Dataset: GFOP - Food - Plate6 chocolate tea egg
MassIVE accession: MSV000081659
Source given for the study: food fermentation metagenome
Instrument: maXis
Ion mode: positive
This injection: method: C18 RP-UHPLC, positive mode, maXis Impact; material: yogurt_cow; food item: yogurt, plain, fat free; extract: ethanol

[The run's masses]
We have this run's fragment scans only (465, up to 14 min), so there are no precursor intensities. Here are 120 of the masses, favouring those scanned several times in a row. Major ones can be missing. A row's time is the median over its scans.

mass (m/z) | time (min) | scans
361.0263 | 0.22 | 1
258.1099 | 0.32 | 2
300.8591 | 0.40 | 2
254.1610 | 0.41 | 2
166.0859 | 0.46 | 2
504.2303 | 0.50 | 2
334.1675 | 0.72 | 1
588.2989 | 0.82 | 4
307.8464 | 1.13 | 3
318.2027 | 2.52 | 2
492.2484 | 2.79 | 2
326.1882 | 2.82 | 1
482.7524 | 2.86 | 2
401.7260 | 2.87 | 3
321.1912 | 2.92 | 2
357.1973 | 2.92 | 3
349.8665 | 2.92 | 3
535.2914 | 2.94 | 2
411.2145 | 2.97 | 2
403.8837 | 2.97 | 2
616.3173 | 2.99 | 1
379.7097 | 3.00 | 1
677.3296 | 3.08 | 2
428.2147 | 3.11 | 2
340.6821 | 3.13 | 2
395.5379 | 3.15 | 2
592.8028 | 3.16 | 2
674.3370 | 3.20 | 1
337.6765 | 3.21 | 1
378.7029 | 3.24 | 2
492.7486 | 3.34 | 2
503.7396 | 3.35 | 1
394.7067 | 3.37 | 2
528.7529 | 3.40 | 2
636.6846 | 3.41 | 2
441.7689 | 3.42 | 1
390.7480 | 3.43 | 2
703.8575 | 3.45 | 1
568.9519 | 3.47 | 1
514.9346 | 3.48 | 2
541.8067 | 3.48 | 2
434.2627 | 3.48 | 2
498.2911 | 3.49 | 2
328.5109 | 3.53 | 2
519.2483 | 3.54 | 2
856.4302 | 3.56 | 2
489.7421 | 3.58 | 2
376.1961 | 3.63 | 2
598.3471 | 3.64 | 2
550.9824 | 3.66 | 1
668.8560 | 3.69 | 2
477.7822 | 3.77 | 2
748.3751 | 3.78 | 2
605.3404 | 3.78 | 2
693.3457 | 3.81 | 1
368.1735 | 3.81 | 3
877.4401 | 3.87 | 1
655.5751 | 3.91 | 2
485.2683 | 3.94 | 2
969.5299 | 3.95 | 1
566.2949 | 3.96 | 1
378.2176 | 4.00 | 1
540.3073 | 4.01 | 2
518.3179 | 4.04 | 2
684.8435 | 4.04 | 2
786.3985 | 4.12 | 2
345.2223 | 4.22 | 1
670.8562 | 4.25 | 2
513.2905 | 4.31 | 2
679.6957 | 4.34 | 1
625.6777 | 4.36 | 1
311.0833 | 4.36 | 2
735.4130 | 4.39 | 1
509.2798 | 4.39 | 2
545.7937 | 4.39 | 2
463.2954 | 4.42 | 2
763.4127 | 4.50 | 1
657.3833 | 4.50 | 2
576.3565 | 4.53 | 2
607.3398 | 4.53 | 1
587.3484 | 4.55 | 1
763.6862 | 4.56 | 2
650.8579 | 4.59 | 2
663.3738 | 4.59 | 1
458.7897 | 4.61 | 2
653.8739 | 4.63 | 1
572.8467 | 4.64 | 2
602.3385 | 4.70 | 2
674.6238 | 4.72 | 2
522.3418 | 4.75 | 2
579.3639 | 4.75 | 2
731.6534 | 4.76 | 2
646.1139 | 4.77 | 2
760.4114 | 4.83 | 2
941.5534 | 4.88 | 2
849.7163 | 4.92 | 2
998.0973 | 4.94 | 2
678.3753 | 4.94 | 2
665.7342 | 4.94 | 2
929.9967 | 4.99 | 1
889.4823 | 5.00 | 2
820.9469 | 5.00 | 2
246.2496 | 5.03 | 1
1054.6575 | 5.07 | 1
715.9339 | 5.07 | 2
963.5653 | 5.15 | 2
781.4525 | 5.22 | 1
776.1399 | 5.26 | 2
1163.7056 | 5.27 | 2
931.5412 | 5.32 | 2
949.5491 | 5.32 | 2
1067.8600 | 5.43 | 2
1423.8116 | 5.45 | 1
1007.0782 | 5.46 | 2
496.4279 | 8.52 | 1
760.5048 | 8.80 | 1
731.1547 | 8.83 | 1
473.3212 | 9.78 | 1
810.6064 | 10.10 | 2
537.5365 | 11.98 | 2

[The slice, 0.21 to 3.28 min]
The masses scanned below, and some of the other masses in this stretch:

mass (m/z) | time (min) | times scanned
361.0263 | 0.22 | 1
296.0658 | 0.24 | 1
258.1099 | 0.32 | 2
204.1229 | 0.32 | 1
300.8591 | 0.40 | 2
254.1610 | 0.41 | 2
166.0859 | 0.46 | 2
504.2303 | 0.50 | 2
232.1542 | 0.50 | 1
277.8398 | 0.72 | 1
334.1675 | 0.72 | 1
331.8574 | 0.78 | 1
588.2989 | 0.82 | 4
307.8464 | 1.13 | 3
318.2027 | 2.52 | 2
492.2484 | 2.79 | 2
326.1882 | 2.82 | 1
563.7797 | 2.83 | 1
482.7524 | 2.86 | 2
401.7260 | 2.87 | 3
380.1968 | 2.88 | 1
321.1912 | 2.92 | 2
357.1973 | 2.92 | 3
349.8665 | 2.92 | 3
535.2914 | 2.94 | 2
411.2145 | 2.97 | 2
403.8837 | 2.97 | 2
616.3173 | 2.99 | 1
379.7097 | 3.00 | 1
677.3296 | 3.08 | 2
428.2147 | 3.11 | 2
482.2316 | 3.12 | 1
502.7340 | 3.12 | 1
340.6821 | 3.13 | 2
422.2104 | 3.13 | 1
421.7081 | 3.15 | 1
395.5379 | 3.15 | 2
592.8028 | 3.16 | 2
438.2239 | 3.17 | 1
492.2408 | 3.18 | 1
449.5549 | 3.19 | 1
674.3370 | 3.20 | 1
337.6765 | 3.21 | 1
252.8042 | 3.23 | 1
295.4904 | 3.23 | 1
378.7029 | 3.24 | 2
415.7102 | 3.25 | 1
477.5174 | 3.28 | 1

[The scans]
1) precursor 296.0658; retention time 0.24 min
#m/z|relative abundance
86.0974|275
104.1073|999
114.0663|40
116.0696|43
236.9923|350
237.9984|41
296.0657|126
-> Likely Glycero-3-phosphocholine, C[N+](C)(C)CCOP(=O)([O-])OCC(O)CO (C8H20NO6P, [M+K]+). Estimated probability 0.87. Likely class: Glycerophospholipids.
Candidates for C8H20NO6P [M+K]+, with the chance of each: Glycero-3-phosphocholine, C[N+](C)(C)CCOP(=O)([O-])OCC(O)CO, p=87%; other, p=13%
Peak formulas, by exact mass: 296.0657 = C8H20KNO6P+ (precursor); 236.9923 = C5H11KO6P+ (piece *CCOP(=O)([O-])OCC(O)CO); 116.0696 = C5H10NO2+; 104.1073 = C5H14NO+ choline; 86.0974 = C5H12N+

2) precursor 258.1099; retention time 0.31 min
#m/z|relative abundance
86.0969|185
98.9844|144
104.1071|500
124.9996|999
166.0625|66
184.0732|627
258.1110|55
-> Appears at about the same time as scan 1, and the two masses fit one molecule, C8H20NO6P, as [M+K]+ there and [M+H]+ here. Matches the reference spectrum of Glycero-3-phosphocholine. Formula C8H20NO6P, ion [M+H]+, structure C[N+](C)(C)CCOP(=O)([O-])OCC(O)CO. Belongs to Lipids and lipid-like molecules > Glycerophospholipids.
Peak formulas, by exact mass: 258.1110 = C8H21NO6P+ (precursor); 184.0732 = C5H15NO4P+ phosphocholine head group; 166.0625 = C5H13NO3P+ (piece *P(=O)([O-])OCC[N+](C)(C)C); 124.9996 = C2H6O4P+ (C6H15NO2 lost); 104.1071 = C5H14NO+ choline; 98.9844 = H4O4P+ (C8H17NO2 lost); 86.0969 = C5H12N+ (C3H9O6P lost)

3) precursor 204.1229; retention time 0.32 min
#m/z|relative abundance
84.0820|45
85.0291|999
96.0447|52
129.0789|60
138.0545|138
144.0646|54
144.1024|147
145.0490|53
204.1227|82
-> Composition C9H18NO4+; not identified further. Estimated probability 0.92.
Peak formulas, by exact mass: 204.1227 = C9H18NO4+ (precursor); 145.0490 = C6H9O4+ (C3H9N lost); 144.1024 = C7H14NO2+ (C2H4O2 lost); 144.0646 = C6H10NO3+ (C3H8O lost); 138.0545 = C7H8NO2+; 96.0447 = C5H6NO+; 85.0291 = C4H5O2+ (C5H13NO2 lost); 84.0820 = C5H10N+ (C4H8O4 lost)

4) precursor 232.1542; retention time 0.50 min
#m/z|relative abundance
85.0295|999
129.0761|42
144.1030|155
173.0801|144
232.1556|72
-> [M+H]+ of CAR 4:0, C11H21NO4 (rule-based lipid annotation).
Peak formulas, by exact mass: 232.1556 = C11H22NO4+ (precursor); 173.0801 = C8H13O4+ (C3H9N lost); 144.1030 = C7H14NO2+ (C4H8O2 lost); 85.0295 = C4H5O2+ (C7H17NO2 lost)

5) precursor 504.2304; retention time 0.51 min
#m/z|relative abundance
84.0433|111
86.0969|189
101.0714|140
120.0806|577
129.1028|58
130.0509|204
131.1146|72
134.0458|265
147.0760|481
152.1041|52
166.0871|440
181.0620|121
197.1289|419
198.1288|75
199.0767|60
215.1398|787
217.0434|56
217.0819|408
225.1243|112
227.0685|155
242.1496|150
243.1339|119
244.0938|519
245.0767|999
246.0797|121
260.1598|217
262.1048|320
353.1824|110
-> C20H34N5O10+; most likely C20H33N5O10 as [M+H]+. No structure assigned. Estimated probability 0.93.
Candidates for C20H33N5O10 [M+H]+, with the chance of each: CC(C)CC(NC(=O)C(N)CCC(=O)O)C(=O)NC(CCC(N)=O)C(=O)NC(CC(=O)O)C(=O)O (in silico), p=7%; CCC(C)C(NC(=O)C(N)CCC(=O)O)C(=O)NC(CCC(N)=O)C(=O)NC(CC(=O)O)C(=O)O (in silico), p=5%; other, p=88%
Peak formulas, by exact mass: 262.1048 = C9H16N3O6+; 260.1598 = C11H22N3O4+; 245.0767 = C9H13N2O6+; 244.0938 = C9H14N3O5+; 243.1339 = C11H19N2O4+; 242.1496 = C11H20N3O3+; 225.1243 = C11H17N2O3+; 217.0819 = C8H13N2O5+; 215.1398 = C10H19N2O3+; 199.0767 = C13H11O2+; 198.1288 = C14H16N+; 197.1289 = C10H17N2O2+; 181.0620 = C8H9N2O3+; 166.0871 = C9H12NO2+; 152.1041 = C4H14N3O3+; 147.0760 = C5H11N2O3+; 130.0509 = C5H8NO3+; 129.1028 = C6H13N2O+; 120.0806 = C8H10N+; 101.0714 = C4H9N2O+; 86.0969 = C5H12N+

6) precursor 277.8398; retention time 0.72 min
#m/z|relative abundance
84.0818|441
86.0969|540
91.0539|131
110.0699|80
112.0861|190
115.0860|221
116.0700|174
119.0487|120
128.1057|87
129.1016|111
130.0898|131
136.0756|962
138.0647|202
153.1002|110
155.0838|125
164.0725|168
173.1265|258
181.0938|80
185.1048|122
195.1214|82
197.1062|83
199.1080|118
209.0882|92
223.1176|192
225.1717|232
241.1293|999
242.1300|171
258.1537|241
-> No confident match or formula.

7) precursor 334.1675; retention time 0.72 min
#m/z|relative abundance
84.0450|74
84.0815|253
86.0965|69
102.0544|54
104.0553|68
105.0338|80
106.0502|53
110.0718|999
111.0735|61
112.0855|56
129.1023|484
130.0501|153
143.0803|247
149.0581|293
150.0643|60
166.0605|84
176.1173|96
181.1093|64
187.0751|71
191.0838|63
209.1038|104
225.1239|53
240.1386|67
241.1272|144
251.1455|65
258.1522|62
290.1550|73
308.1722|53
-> Fragments with one fitting formula: 102.0544 C4H8NO2+, 86.0965 C5H12N+, 84.0815 C5H10N+, 84.0450 C4H6NO+. Often a marker: 84.0815 (lysine or pipecolate immonium); isomers are possible.

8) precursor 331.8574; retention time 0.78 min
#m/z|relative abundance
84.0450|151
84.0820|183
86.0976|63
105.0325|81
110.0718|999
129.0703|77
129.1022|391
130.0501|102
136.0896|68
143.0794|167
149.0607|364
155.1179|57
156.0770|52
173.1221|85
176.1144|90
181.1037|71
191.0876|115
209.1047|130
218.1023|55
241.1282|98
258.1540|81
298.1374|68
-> Fragments with one fitting formula: 86.0976 C5H12N+, 84.0820 C5H10N+, 84.0450 C4H6NO+. Often a marker: 84.0820 (lysine or pipecolate immonium), 84.0450 (glutamate or glutamine fragment); isomers are possible.

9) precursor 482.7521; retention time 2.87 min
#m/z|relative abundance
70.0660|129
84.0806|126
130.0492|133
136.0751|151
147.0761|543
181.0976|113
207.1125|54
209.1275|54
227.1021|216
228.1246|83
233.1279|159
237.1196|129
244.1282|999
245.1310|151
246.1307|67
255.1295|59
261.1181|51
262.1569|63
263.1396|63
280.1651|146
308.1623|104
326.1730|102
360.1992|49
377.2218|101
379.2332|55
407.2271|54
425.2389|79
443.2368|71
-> Fragments with one fitting formula: 84.0806 C5H10N+, 70.0660 C4H8N+.

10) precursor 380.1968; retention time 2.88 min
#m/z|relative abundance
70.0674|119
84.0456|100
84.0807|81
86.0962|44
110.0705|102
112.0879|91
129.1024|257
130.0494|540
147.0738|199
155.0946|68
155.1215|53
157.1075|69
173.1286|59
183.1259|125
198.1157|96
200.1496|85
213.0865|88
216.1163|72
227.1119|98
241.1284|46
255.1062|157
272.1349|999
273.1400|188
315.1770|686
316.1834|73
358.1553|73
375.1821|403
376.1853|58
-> Fragments with one fitting formula: 84.0807 C5H10N+, 84.0456 C4H6NO+.

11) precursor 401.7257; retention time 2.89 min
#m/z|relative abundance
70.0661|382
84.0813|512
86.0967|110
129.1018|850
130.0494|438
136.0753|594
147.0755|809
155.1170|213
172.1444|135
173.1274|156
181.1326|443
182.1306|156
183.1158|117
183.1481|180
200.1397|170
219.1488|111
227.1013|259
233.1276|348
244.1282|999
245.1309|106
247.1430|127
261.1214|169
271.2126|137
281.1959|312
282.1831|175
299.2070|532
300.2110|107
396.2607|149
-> Fragments with one fitting formula: 147.0755 C5H11N2O3+, 86.0967 C5H12N+, 84.0813 C5H10N+, 70.0661 C4H8N+. Often a marker: 84.0813 (lysine or pipecolate immonium), 70.0661 (proline immonium); isomers are possible.

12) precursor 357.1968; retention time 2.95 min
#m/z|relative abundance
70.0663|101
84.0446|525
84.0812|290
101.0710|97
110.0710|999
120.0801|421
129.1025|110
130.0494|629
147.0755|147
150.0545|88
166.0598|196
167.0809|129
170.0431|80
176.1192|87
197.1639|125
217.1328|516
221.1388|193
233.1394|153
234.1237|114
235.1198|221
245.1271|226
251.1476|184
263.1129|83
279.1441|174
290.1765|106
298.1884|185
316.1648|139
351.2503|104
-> Fragments with one fitting formula: 147.0755 C5H11N2O3+, 101.0710 C4H9N2O+, 84.0812 C5H10N+, 70.0663 C4H8N+. Often a marker: 84.0812 (lysine or pipecolate immonium); isomers are possible.

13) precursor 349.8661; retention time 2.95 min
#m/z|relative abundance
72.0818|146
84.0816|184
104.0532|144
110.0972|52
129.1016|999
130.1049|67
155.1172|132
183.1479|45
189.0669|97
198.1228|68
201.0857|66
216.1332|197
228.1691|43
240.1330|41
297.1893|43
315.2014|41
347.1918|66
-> Fragments with one fitting formula: 110.0972 C7H12N+, 84.0816 C5H10N+, 72.0818 C4H10N+. Often a marker: 84.0816 (lysine or pipecolate immonium); isomers are possible.

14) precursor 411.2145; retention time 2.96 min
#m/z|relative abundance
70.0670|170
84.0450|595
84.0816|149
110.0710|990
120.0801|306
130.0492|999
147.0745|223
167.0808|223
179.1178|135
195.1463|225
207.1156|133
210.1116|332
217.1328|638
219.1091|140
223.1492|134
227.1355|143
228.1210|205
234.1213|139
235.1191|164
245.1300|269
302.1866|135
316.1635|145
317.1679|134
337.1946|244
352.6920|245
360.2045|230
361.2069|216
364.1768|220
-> Fragments with one fitting formula: 84.0816 C5H10N+, 84.0450 C4H6NO+, 70.0670 C4H8N+. Often a marker: 84.0450 (glutamate or glutamine fragment), 70.0670 (proline immonium); isomers are possible.

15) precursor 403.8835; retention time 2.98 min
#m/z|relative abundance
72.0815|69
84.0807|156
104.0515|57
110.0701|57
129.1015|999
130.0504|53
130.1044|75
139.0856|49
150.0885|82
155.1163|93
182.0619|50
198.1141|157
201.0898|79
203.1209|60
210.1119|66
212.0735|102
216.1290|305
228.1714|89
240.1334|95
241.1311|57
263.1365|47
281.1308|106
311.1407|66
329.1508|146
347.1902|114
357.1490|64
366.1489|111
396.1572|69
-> Fragments with one fitting formula: 84.0807 C5H10N+, 72.0815 C4H10N+. Often a marker: 84.0807 (lysine or pipecolate immonium); isomers are possible.

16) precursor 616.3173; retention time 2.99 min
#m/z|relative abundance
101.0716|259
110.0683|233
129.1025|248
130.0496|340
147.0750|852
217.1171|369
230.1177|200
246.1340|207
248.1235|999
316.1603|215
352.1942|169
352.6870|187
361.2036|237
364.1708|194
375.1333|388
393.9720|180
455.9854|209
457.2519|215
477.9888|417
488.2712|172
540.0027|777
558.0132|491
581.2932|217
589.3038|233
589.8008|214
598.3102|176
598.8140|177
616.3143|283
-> Mass differences fit H2O to 598.3102, HCN to 589.3038. Fragments with one fitting formula: 147.0750 C5H11N2O3+, 101.0716 C4H9N2O+.

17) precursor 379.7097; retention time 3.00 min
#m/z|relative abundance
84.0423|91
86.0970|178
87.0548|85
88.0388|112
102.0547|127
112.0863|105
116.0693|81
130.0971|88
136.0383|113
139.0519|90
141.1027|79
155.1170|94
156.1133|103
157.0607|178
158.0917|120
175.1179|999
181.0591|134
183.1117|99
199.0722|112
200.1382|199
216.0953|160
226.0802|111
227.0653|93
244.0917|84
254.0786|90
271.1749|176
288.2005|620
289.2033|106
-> Fragments with one fitting formula: 116.0693 C5H10NO2+, 102.0547 C4H8NO2+, 88.0388 C3H6NO2+, 87.0548 C3H7N2O+, 86.0970 C5H12N+. Often a marker: 86.0970 (leucine or isoleucine immonium); isomers are possible.

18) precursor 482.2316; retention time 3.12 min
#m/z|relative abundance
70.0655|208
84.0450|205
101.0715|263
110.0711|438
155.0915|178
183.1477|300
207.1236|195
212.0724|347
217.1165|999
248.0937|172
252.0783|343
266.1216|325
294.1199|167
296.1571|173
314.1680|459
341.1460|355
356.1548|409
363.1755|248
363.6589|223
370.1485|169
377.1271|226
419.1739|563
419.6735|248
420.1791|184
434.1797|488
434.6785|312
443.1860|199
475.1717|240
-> Fragments with one fitting formula: 101.0715 C4H9N2O+, 84.0450 C4H6NO+, 70.0655 C4H8N+. Often a marker: 84.0450 (glutamate or glutamine fragment), 70.0655 (proline immonium); isomers are possible.

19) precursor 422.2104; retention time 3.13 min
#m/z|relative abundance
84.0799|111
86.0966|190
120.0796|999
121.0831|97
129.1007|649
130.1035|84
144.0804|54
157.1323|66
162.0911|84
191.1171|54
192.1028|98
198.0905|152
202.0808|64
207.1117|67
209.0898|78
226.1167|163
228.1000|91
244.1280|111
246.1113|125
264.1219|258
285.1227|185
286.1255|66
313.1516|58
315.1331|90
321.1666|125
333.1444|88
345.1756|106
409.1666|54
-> Fragments with one fitting formula: 86.0966 C5H12N+, 84.0799 C5H10N+. Often a marker: 86.0966 (leucine or isoleucine immonium); isomers are possible.

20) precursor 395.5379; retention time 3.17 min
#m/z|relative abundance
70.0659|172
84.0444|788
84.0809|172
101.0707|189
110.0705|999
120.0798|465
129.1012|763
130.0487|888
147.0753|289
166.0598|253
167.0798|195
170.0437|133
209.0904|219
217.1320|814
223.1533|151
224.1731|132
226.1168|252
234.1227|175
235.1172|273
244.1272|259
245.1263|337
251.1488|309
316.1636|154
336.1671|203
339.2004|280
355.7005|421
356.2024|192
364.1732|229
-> Fragments with one fitting formula: 147.0753 C5H11N2O3+, 101.0707 C4H9N2O+, 84.0809 C5H10N+, 70.0659 C4H8N+. Often a marker: 84.0809 (lysine or pipecolate immonium), 70.0659 (proline immonium); isomers are possible.

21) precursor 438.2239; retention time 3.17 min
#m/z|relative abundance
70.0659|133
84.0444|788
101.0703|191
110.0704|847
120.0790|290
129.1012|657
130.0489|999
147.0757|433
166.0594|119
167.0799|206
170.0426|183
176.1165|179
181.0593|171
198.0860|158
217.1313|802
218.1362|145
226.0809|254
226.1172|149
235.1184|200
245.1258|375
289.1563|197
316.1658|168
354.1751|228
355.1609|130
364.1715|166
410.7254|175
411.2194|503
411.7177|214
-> Fragments with one fitting formula: 101.0703 C4H9N2O+, 70.0659 C4H8N+. Candidate ion formulas, none certain: C21H32N3O7+ 0.11.

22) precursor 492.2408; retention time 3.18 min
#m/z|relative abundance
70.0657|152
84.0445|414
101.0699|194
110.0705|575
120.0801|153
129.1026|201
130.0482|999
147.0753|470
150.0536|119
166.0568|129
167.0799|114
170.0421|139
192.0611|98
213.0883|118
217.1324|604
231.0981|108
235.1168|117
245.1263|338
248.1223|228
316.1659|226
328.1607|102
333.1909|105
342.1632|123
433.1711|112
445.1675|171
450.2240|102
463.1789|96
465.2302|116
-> Ion formula probably C23H34N5O7+. The call may need more than this one scan. Estimated probability 0.63.
Candidates for C23H33N5O7 [M+H]+, with the chance of each: CC(C)C(NC(=O)CN)C(=O)N1CC(O)CC1C(=O)NCC(=O)NC(Cc1ccccc1)C(=O)O (in silico), p=10%; other, p=90%
Peak formulas, by exact mass: 465.2302 = C22H33N4O7+ (HCN lost); 450.2240 = C22H32N3O7+ (CH2N2 lost); 433.1711 = C20H25N4O7+ (C3H9N lost); 328.1607 = C13H22N5O5+ (C10H12O2 lost); 316.1659 = C17H22N3O3+ (C6H12N2O4 lost); 248.1223 = C9H18N3O5+; 231.0981 = C9H15N2O5+; 213.0883 = C9H13N2O4+; 192.0611 = C5H10N3O5+; 129.1026 = C6H13N2O+; 120.0801 = C8H10N+; 110.0705 = C5H8N3+; 84.0445 = C4H6NO+; 70.0657 = C4H8N+

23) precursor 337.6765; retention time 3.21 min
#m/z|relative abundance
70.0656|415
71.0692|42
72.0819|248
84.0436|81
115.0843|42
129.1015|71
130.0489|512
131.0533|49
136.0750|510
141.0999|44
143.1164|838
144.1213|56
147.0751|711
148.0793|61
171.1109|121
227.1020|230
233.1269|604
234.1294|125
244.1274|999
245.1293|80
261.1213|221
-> Fragments with one fitting formula: 72.0819 C4H10N+, 70.0656 C4H8N+. Often a marker: 70.0656 (proline immonium); isomers are possible.

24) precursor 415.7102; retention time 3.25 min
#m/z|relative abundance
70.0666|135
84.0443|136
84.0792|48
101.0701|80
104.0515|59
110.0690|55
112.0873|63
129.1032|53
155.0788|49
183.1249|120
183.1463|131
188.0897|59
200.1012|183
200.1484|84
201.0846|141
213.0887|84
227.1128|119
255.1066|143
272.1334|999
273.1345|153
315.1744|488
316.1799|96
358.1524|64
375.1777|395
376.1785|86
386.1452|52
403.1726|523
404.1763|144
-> Fragments with one fitting formula: 101.0701 C4H9N2O+, 70.0666 C4H8N+.

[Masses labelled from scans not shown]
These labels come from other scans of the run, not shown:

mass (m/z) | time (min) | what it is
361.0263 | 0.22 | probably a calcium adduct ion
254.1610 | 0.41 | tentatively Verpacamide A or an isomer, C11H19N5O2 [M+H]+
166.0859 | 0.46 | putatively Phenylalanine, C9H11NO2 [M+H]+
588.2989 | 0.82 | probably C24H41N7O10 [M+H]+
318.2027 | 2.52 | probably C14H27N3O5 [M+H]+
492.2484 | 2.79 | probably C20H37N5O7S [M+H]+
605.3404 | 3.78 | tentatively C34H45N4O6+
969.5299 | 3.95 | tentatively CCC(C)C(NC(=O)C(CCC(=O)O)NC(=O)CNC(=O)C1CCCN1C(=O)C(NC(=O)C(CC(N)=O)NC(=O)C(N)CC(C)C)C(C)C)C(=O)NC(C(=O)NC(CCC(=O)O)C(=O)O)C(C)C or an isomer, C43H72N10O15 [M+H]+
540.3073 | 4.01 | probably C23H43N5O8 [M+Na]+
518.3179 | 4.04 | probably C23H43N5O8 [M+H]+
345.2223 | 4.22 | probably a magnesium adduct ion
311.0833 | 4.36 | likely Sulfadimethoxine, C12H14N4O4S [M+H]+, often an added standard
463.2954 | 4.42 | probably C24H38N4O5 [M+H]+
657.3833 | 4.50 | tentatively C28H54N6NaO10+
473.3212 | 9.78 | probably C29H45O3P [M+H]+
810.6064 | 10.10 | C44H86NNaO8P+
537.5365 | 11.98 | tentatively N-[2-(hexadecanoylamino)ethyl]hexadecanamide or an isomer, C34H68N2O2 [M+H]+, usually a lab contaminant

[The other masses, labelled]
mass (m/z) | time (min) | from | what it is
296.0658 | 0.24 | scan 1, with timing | probably [M+K]+ of the molecule that gives 258.1099 (putatively Glycero-3-phosphocholine)
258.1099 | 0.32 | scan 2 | putatively Glycero-3-phosphocholine, C8H20NO6P [M+H]+
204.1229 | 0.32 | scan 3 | C9H18NO4+
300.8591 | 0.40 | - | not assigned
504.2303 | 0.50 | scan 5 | probably C20H33N5O10 [M+H]+
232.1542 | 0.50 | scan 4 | CAR 4:0, C11H21NO4 [M+H]+
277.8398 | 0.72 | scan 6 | not assigned
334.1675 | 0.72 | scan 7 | not assigned
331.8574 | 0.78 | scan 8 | not assigned
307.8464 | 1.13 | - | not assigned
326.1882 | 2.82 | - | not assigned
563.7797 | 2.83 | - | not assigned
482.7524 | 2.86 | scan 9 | not assigned
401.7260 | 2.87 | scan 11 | not assigned
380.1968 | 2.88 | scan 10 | not assigned
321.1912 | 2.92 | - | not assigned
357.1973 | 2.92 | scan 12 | not assigned
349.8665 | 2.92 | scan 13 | not assigned
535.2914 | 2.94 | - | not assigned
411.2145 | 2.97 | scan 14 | not assigned
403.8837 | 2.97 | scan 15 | not assigned
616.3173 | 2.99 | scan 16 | not assigned
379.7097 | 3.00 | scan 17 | not assigned
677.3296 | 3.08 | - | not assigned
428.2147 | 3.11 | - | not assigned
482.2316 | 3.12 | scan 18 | not assigned
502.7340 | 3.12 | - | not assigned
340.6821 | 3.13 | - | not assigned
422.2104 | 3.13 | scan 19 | not assigned
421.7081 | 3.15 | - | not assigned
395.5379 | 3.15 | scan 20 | not assigned
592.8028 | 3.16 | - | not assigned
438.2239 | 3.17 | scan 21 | not assigned
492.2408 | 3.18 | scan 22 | tentatively C23H34N5O7+
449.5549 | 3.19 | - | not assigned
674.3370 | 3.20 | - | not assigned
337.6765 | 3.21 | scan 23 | not assigned
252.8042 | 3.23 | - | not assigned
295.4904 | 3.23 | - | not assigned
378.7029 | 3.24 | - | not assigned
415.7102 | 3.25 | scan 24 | not assigned
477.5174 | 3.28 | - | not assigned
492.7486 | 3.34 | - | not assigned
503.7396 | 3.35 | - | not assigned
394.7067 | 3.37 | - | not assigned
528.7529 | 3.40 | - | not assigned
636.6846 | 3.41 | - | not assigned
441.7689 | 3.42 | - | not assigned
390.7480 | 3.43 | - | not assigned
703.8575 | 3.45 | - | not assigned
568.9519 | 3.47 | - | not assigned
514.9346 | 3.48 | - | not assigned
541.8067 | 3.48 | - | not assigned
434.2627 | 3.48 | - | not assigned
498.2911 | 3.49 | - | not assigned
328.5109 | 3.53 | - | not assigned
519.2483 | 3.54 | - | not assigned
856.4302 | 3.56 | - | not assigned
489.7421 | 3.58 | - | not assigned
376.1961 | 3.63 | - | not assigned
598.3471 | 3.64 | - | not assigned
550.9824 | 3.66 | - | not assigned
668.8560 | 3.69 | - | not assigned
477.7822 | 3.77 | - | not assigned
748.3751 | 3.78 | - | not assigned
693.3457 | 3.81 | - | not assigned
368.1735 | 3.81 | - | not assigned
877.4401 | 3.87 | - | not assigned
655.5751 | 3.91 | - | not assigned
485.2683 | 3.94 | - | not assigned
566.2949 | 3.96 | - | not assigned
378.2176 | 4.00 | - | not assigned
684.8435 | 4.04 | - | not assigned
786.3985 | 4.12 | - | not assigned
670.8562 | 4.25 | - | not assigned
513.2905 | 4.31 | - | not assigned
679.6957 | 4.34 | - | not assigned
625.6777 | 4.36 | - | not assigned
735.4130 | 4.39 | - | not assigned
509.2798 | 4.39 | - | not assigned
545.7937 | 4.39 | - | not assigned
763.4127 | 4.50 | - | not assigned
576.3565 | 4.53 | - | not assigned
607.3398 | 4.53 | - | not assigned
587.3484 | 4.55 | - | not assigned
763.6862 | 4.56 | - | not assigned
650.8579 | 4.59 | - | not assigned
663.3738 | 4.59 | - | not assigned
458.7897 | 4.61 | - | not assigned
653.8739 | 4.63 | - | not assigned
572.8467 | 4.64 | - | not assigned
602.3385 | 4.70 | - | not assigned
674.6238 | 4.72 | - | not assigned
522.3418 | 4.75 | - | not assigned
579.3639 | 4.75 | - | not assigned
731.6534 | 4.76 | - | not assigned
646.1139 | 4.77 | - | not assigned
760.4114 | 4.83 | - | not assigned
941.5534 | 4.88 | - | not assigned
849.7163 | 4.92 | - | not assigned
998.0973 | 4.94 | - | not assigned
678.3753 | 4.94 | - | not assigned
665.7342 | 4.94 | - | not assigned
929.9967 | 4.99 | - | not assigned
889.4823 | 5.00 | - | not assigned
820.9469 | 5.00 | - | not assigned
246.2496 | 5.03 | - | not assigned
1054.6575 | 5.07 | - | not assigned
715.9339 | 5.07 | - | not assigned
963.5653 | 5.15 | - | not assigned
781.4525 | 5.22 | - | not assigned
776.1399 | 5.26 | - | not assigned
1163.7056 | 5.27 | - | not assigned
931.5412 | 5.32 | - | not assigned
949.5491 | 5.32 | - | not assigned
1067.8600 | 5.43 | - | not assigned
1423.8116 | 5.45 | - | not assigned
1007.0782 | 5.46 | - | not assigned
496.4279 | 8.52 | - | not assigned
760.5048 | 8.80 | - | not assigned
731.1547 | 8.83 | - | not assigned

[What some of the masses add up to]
- At 0.32 min, 2 masses probably come from one molecule, putatively Glycero-3-phosphocholine (C8H20NO6P): 258.1099 [M+H]+ and 296.0658 [M+K]+.